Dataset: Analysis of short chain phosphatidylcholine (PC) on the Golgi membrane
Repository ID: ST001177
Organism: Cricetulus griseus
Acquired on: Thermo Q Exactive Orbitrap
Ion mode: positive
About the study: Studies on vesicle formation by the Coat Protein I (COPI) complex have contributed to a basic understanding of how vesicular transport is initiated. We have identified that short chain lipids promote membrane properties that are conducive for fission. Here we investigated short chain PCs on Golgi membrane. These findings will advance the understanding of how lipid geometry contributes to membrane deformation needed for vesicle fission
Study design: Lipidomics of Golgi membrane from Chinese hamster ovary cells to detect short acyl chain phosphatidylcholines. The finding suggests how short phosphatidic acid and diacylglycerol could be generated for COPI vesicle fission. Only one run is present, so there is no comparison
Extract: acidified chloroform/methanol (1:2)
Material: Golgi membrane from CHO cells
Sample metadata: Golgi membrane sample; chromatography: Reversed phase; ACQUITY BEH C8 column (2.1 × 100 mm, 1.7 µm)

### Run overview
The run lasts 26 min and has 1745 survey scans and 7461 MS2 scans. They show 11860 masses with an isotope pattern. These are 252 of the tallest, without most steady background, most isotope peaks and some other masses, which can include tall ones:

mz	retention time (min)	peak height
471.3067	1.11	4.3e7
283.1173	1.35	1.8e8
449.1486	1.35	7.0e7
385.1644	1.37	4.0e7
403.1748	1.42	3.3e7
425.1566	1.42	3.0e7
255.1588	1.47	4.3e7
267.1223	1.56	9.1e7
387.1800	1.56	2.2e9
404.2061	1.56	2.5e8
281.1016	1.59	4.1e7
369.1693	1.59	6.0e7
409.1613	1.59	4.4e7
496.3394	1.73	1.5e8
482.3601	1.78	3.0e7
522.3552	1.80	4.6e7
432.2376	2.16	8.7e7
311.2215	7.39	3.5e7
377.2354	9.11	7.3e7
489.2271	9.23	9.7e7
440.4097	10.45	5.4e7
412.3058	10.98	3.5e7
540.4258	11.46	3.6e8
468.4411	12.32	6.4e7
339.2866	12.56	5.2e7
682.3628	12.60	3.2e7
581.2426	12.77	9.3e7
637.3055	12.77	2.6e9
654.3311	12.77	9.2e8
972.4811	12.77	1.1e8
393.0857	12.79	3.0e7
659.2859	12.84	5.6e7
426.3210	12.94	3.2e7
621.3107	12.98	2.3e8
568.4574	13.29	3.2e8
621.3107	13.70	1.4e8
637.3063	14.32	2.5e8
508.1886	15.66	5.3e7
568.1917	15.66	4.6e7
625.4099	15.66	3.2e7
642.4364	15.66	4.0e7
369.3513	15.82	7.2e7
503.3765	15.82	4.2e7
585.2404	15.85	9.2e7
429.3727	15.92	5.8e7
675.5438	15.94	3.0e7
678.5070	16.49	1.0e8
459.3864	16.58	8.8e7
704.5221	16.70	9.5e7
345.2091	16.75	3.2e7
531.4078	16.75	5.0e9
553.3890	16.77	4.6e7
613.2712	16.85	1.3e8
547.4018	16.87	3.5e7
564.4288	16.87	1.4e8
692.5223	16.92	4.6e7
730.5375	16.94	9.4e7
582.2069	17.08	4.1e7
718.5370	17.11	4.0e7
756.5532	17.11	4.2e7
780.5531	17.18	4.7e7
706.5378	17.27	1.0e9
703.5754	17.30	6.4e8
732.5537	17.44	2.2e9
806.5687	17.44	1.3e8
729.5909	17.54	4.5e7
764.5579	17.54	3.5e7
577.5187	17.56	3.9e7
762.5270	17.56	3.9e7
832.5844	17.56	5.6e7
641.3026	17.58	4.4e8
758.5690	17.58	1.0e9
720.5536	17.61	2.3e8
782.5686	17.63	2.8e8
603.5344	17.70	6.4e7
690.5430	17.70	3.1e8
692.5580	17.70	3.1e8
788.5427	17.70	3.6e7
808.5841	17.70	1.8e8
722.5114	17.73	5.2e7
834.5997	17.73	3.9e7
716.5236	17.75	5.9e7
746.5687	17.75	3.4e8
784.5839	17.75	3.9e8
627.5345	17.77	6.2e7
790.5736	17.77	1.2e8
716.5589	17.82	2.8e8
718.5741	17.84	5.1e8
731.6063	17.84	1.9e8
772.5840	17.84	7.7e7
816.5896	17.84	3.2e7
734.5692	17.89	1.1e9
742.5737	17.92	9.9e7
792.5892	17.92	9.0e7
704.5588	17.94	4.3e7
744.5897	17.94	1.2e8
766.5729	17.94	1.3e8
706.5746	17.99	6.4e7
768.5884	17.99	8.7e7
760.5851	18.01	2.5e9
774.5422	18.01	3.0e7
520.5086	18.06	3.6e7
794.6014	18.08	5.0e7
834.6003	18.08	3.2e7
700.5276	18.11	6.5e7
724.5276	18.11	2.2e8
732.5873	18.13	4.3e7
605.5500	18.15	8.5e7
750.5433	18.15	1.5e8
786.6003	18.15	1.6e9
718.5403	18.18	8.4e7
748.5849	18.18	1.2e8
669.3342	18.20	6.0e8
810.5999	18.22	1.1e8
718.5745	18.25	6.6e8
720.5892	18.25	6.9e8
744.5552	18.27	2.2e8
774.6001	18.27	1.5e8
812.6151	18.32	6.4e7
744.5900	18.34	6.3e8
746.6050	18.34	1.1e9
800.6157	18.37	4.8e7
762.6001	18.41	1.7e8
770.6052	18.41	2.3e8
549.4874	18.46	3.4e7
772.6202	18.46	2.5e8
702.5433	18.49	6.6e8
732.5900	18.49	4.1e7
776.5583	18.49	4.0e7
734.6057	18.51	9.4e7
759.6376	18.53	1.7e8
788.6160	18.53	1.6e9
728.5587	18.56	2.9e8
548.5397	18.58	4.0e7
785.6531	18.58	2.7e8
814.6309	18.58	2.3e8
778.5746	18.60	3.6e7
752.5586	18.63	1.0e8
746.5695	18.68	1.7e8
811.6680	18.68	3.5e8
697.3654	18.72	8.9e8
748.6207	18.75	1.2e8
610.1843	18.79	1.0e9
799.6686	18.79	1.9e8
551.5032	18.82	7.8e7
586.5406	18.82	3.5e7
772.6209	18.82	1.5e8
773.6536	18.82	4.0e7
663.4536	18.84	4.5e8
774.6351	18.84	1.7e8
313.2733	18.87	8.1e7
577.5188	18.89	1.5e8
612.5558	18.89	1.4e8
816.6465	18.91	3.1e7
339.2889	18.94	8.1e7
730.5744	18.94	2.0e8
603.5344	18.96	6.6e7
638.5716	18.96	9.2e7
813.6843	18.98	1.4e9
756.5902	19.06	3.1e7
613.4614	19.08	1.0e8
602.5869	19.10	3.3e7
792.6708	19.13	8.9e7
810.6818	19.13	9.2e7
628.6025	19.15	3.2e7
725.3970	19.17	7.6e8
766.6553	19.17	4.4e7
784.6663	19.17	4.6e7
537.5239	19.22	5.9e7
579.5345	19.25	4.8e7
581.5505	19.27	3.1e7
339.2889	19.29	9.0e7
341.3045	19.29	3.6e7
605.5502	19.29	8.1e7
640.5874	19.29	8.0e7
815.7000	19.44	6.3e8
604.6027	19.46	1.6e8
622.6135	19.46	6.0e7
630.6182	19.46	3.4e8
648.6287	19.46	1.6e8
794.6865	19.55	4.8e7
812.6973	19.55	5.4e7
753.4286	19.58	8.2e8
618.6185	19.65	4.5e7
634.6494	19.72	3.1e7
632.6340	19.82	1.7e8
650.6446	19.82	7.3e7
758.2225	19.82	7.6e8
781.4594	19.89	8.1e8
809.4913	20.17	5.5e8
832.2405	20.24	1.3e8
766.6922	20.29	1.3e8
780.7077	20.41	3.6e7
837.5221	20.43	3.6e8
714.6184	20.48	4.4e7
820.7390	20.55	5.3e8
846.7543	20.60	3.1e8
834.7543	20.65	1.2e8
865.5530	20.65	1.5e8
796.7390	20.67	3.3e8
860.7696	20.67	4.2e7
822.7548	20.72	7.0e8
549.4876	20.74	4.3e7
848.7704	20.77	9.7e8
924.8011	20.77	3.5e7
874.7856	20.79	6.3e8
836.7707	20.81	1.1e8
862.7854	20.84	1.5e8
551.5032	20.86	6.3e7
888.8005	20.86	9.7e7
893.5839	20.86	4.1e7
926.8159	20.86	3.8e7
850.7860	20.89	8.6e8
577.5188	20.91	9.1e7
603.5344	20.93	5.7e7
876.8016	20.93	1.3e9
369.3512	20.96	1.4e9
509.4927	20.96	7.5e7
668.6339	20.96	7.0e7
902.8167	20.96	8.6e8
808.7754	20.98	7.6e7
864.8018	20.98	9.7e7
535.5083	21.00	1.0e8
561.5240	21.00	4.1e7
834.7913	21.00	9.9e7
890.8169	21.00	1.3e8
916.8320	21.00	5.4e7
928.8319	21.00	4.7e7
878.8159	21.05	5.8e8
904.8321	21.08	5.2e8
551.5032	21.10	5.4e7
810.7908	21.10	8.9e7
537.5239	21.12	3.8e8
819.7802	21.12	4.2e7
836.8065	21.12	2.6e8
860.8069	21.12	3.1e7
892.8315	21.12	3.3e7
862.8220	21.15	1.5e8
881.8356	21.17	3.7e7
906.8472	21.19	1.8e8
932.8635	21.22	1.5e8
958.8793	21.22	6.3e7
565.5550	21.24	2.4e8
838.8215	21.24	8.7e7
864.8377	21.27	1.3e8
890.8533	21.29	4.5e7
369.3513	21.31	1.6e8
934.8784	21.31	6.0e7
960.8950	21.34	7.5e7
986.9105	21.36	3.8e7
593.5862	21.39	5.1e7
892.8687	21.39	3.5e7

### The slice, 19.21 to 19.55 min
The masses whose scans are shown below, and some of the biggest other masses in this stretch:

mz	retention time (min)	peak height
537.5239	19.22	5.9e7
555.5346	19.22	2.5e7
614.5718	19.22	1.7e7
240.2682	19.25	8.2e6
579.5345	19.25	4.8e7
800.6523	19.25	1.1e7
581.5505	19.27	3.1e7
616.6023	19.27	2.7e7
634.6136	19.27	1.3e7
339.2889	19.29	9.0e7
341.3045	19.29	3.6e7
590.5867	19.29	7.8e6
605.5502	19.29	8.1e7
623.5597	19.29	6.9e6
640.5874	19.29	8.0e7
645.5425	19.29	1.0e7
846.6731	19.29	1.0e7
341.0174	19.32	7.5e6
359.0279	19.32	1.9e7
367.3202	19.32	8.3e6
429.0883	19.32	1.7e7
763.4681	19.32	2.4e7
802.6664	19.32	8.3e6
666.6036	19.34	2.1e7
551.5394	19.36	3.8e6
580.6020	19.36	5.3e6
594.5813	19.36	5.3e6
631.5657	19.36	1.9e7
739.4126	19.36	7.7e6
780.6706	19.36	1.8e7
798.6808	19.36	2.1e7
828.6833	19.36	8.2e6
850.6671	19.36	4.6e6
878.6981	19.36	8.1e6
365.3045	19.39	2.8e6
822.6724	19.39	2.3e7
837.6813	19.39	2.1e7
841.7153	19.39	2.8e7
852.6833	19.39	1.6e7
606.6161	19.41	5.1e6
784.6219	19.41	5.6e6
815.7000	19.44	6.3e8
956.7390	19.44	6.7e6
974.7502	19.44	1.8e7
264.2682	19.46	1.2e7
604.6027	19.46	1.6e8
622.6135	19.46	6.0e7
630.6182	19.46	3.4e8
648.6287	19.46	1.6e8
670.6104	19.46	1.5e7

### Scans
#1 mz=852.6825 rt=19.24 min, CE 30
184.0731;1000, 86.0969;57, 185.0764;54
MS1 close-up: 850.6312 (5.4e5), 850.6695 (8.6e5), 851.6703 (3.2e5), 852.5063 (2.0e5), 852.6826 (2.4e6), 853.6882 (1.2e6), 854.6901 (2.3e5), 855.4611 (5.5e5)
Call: Lipid: PC O-42:4 (C50H94NO7P, [M+H]+).
Fragment ions: 86.0969 C5H12N+; 184.0731 C5H15NO4P+

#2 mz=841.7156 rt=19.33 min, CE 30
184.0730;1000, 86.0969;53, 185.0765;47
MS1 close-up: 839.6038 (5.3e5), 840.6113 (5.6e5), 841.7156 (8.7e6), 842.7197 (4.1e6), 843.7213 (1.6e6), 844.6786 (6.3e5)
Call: [M+H]+ of SM 44:2;O2, C49H97N2O6P (rule-based lipid annotation). Sum composition; the individual chains are not resolved.
Fragment ions: 86.0969 C5H12N+; 184.0730 C5H15NO4P+

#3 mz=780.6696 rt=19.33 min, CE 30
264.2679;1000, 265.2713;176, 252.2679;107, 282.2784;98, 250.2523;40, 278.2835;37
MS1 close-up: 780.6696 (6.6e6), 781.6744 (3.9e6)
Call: Composition C47H90NO7+; not identified further.

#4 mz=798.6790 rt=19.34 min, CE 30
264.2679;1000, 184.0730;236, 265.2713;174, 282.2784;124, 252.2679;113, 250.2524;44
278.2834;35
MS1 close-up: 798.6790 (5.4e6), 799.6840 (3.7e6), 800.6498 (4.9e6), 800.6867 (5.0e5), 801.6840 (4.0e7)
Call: Lipid: HexCer 18:1;O2/23:0 (C47H91NO8, [M+H]+).

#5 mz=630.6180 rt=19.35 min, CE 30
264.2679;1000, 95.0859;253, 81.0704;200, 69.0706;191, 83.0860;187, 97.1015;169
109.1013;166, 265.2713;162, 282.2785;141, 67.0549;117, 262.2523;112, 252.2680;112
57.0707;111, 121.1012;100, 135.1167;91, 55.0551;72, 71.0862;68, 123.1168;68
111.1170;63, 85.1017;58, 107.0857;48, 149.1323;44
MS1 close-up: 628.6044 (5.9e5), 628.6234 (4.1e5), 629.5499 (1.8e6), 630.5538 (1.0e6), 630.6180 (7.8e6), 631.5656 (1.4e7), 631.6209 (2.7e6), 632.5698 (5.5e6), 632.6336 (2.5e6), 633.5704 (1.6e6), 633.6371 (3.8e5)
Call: Level 3: Cer 18:1;O2/24:1 | C42H81NO3 | [M+H-H2O]+. Double-bond positions are not determined.
Fragment ions: 55.0551 C4H7+; 57.0707 C4H9+; 67.0549 C5H7+; 69.0706 C5H9+; 71.0862 C5H11+; 81.0704 C6H9+; 83.0860 C6H11+; 85.1017 C6H13+; 95.0859 C7H11+; 97.1015 C7H13+; 107.0857 C8H11+; 109.1013 C8H13+; 111.1170 C8H15+; 121.1012 C9H13+; 135.1167 C10H15+; 149.1323 C11H17+

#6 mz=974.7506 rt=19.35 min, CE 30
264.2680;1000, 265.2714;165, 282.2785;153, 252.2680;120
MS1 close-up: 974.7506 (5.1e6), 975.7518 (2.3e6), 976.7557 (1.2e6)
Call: Composition C54H104NO13+; not identified further.

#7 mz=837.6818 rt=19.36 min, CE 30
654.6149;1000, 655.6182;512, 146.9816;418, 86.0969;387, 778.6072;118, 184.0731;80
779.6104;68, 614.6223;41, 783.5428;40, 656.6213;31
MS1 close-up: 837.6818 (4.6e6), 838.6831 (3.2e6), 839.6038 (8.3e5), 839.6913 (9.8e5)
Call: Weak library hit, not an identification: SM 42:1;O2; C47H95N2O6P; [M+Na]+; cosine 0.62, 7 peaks. By mass alone: 86.0969 C5H12N+.

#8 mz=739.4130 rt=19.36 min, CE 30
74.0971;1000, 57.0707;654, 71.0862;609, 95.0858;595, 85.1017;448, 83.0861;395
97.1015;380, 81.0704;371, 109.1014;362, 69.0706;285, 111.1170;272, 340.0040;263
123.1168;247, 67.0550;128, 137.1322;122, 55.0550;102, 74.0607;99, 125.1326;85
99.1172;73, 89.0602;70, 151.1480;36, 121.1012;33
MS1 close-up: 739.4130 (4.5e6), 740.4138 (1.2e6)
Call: By mass alone: 137.1322 C10H17+, 125.1326 C9H17+, 111.1170 C8H15+, 109.1014 C8H13+, 99.1172 C7H15+, 97.1015 C7H13+, 95.0858 C7H11+, 89.0602 C4H9O2+, 85.1017 C6H13+, 83.0861 C6H11+, 81.0704 C6H9+, 74.0971 C4H12N+, 74.0607 C3H8NO+, 71.0862 C5H11+, 69.0706 C5H9+, 67.0550 C5H7+.

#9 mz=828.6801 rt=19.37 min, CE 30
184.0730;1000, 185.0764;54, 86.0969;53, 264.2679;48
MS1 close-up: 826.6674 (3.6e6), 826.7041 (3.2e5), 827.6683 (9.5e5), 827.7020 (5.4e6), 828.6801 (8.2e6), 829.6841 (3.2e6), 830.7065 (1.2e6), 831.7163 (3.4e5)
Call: Lipid: PC O-40:2 (C48H94NO7P, [M+H]+).
Fragment ions: 86.0969 C5H12N+; 184.0730 C5H15NO4P+

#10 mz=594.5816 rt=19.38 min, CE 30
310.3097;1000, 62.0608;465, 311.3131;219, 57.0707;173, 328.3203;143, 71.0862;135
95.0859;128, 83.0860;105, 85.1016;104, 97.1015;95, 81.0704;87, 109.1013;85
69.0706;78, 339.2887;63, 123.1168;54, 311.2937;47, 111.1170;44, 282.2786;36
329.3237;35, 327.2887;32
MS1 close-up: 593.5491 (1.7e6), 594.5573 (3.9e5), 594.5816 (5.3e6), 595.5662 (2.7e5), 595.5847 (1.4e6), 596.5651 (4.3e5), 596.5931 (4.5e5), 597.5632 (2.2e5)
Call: Tentative composition C38H76NO3+.

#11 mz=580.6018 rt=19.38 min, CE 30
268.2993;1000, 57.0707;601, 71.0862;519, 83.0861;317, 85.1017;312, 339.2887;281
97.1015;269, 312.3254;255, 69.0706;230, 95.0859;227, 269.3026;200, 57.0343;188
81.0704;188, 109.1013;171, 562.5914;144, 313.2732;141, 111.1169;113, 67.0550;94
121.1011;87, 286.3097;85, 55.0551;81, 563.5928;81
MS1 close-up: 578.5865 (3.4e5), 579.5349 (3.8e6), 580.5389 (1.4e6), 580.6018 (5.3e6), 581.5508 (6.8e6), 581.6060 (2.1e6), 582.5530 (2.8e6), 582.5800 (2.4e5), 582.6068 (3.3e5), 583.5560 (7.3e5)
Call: Ion C38H78NO2+, likely [M+H]+ of C38H77NO2; structure open. (p = 0.89).
Fragment ions: 55.0551 C4H7+; 57.0343 C3H5O+; 57.0707 C4H9+; 67.0550 C5H7+; 69.0706 C5H9+; 71.0862 C5H11+; 81.0704 C6H9+; 83.0861 C6H11+; 85.1017 C6H13+; 95.0859 C7H11+; 97.1015 C7H13+; 109.1013 C8H13+; 111.1169 C8H15+; 121.1011 C9H13+; 562.5914 C38H76NO+ loss of H2O
Chance of each structure for C38H77NO2 [M+H]+: N-[(2S,3R)-3-hydroxyoctadecan-2-yl]icosanamide, CCCCCCCCCCCCCCCCCCCC(=O)NC(C)C(O)CCCCCCCCCCCCCCC (0.28); N-(1-hydroxyoctadecan-2-yl)icosanamide, CCCCCCCCCCCCCCCCCCCC(=O)NC(CO)CCCCCCCCCCCCCCCC (0.07); not listed (0.65)

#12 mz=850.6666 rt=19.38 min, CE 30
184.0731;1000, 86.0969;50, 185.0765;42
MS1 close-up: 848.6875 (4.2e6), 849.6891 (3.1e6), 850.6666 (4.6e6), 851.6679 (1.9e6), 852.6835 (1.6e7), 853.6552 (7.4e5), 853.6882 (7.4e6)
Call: Comes out with scan 9, and the two masses fit one molecule, C48H94NO7P, as [M+H]+ there and [M+Na]+ here. So this ion is probably C48H94NNaO7P+.
Fragment ions: 86.0969 C5H12N+

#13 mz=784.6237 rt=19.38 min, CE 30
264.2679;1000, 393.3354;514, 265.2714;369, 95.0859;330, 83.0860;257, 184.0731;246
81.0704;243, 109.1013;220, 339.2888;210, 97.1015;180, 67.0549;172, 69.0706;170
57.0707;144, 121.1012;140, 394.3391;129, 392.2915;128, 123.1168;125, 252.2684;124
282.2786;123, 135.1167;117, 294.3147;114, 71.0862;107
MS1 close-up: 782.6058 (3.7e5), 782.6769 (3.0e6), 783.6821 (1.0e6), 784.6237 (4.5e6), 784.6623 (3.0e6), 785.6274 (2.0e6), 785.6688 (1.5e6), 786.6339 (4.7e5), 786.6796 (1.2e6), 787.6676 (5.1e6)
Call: By mass alone: 135.1167 C10H15+, 121.1012 C9H13+, 109.1013 C8H13+, 97.1015 C7H13+, 95.0859 C7H11+, 83.0860 C6H11+, 81.0704 C6H9+, 71.0862 C5H11+, 69.0706 C5H9+, 67.0549 C5H7+.

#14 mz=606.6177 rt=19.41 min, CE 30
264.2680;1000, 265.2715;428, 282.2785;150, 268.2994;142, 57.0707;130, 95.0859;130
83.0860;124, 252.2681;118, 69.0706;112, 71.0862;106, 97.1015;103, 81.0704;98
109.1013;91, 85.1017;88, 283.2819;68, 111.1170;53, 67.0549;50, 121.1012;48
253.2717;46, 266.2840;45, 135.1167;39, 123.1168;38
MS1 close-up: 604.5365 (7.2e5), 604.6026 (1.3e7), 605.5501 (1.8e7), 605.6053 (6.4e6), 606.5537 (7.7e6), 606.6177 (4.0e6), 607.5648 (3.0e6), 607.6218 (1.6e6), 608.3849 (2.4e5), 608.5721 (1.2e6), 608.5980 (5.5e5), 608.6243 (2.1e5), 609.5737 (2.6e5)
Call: By mass alone: 111.1170 C8H15+, 109.1013 C8H13+, 97.1015 C7H13+, 95.0859 C7H11+, 85.1017 C6H13+, 83.0860 C6H11+, 81.0704 C6H9+, 71.0862 C5H11+, 69.0706 C5H9+. The spectrum may be mixed.

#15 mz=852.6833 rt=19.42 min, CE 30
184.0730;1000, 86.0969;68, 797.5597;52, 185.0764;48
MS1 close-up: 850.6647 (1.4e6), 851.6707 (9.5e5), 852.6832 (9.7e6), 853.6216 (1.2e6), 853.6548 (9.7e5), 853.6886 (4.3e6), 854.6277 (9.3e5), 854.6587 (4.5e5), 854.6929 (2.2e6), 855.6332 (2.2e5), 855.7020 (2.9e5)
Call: Lipid: PC O-42:4 (C50H94NO7P, [M+H]+). Sum composition; the individual chains are not resolved.
Fragment ions: 86.0969 C5H12N+; 184.0730 C5H15NO4P+

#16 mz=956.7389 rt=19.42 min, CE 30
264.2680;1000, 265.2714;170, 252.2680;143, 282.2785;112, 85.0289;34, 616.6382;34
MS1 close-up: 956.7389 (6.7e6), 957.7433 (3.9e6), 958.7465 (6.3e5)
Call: Composition C54H102NO12+; not identified further.

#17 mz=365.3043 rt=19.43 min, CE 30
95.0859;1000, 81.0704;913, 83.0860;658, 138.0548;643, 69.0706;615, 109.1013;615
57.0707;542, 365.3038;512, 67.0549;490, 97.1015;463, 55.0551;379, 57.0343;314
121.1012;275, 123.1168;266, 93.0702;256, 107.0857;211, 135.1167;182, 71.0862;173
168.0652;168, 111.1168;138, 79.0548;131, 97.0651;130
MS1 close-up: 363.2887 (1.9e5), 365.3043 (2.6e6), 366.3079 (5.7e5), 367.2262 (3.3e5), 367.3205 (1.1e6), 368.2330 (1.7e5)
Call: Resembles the [M+H-H2O]+ spectrum of MG 18:1 (m/z 339.2894); the precursor differs by +C2H2. Ion formula C23H41O3+. Most simply C2H2 more (two carbons and a double bond), position undetermined. Treat the relationship as a lead only.
Fragment ions: 55.0551 C4H7+; 57.0343 C3H5O+; 57.0707 C4H9+; 67.0549 C5H7+; 69.0706 C5H9+; 71.0862 C5H11+; 79.0548 C6H7+; 81.0704 C6H9+; 83.0860 C6H11+; 93.0702 C7H9+; 95.0859 C7H11+; 97.0651 C6H9O+; 97.1015 C7H13+; 107.0857 C8H11+; 109.1013 C8H13+; 111.1168 C8H15+; 121.1012 C9H13+; 135.1167 C10H15+; 365.3038 C23H41O3+ (precursor)

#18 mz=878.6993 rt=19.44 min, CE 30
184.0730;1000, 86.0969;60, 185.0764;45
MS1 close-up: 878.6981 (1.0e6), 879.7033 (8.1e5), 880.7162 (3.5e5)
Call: ether phosphatidylcholine; PC O-44:5; C52H96NO7P; [M+H]+. Sum composition; the individual chains are not resolved.
Fragment ions: 86.0969 C5H12N+; 184.0730 C5H15NO4P+

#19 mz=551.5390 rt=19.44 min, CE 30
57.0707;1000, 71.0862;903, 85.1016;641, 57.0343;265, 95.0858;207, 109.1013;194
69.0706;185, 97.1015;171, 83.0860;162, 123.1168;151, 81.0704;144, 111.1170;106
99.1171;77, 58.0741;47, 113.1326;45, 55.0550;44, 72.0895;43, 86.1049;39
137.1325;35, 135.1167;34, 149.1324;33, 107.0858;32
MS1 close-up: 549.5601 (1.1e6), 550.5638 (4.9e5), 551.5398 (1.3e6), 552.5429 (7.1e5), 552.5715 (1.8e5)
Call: By mass alone: 111.1170 C8H15+, 109.1013 C8H13+, 99.1171 C7H15+, 97.1015 C7H13+, 95.0858 C7H11+, 85.1016 C6H13+, 83.0860 C6H11+, 81.0704 C6H9+, 71.0862 C5H11+, 69.0706 C5H9+.

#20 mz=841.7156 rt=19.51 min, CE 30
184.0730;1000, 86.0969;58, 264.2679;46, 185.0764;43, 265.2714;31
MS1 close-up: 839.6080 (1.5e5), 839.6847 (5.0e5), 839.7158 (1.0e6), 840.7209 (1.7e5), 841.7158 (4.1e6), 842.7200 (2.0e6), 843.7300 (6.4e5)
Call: [M+H]+ of SM 44:2;O2, C49H97N2O6P (rule-based lipid annotation). Only the total of carbons and double bonds is known.
Fragment ions: 86.0969 C5H12N+; 184.0730 C5H15NO4P+

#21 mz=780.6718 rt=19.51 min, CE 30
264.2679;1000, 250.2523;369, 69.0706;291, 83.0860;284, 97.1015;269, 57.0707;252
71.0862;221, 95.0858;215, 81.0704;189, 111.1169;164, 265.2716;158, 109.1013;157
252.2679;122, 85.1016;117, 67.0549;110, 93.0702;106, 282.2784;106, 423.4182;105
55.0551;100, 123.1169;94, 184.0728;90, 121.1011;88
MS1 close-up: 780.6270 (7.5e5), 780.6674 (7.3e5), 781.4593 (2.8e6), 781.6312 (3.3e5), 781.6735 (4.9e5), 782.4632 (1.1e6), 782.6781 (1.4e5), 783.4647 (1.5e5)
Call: Composition C47H90NO7+; not identified further. (p = 0.97) Likely class: Sphingolipids. A better scan would help confirm this. The spectrum may be mixed.
Fragment ions: 55.0551 C4H7+; 57.0707 C4H9+; 67.0549 C5H7+; 69.0706 C5H9+; 71.0862 C5H11+; 81.0704 C6H9+; 83.0860 C6H11+; 85.1016 C6H13+; 93.0702 C7H9+; 95.0858 C7H11+; 97.1015 C7H13+; 109.1013 C8H13+; 111.1169 C8H15+; 121.1011 C9H13+

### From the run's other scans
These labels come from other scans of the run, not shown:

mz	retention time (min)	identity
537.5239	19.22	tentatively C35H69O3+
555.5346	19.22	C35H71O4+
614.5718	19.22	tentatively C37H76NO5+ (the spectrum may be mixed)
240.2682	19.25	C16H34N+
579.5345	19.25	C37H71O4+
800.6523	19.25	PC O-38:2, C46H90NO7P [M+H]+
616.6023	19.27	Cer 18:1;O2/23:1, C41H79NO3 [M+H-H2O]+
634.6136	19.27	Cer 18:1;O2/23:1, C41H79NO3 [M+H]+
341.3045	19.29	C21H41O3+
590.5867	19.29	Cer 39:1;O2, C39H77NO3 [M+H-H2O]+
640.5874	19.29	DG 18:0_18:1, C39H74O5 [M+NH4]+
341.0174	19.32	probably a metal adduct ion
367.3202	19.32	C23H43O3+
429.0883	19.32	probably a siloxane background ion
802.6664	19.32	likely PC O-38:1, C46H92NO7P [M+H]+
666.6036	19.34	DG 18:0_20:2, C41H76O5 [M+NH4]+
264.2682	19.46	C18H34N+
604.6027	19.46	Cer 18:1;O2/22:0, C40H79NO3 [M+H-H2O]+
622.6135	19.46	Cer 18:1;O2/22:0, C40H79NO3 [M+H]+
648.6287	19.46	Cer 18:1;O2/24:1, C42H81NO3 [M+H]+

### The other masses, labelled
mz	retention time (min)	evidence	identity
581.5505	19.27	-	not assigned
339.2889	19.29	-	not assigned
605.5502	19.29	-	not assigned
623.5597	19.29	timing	probably [M+H]+ of the molecule that gives 640.5874 (DG 18:0_18:1)
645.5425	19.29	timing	probably [M+Na]+ of the molecule that gives 640.5874 (DG 18:0_18:1)
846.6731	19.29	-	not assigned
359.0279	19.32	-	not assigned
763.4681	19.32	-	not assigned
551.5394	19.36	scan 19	not assigned
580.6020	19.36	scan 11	probably C38H77NO2 [M+H]+
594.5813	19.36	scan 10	tentatively C38H76NO3+
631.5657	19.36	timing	probably [M+H-H2O]+ of the molecule that gives 666.6036 (DG 18:0_20:2)
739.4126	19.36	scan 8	not assigned
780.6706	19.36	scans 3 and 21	probably C47H90NO7+
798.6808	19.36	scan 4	HexCer 18:1;O2/23:0, C47H91NO8 [M+H]+
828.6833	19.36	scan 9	PC O-40:2, C48H94NO7P [M+H]+
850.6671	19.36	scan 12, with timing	probably [M+Na]+ of the molecule that gives 828.6833 (PC O-40:2)
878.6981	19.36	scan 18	PC O-44:5, C52H96NO7P [M+H]+
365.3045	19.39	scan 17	C23H41O3+
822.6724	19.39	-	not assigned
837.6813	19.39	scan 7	not assigned
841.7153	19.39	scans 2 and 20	SM 44:2;O2, C49H97N2O6P [M+H]+
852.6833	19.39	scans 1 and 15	PC O-42:4, C50H94NO7P [M+H]+
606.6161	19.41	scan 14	not assigned
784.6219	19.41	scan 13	not assigned
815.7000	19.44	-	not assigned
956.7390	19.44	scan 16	probably C54H102NO12+
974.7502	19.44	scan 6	probably C54H104NO13+
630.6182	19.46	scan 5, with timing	probably [M+H-H2O]+ of the molecule that gives 648.6287 (Cer 18:1;O2/24:1)
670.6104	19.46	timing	probably [M+Na]+ of the molecule that gives 648.6287 (Cer 18:1;O2/24:1)

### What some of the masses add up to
- At 19.29 min, 3 masses probably come from one molecule, DG 18:0_18:1 (C39H74O5): 640.5874 [M+NH4]+, 623.5597 [M+H]+ and 645.5425 [M+Na]+.
- At 19.34 min, 2 masses probably come from one molecule, DG 18:0_20:2 (C41H76O5): 666.6036 [M+NH4]+ and 631.5657 [M+H-H2O]+.
- At 19.36 min, 2 masses probably come from one molecule, PC O-40:2 (C48H94NO7P): 828.6833 [M+H]+ and 850.6671 [M+Na]+.
- At 19.46 min, 3 masses probably come from one molecule, Cer 18:1;O2/24:1 (C42H81NO3): 648.6287 [M+H]+, 670.6104 [M+Na]+ and 630.6182 [M+H-H2O]+.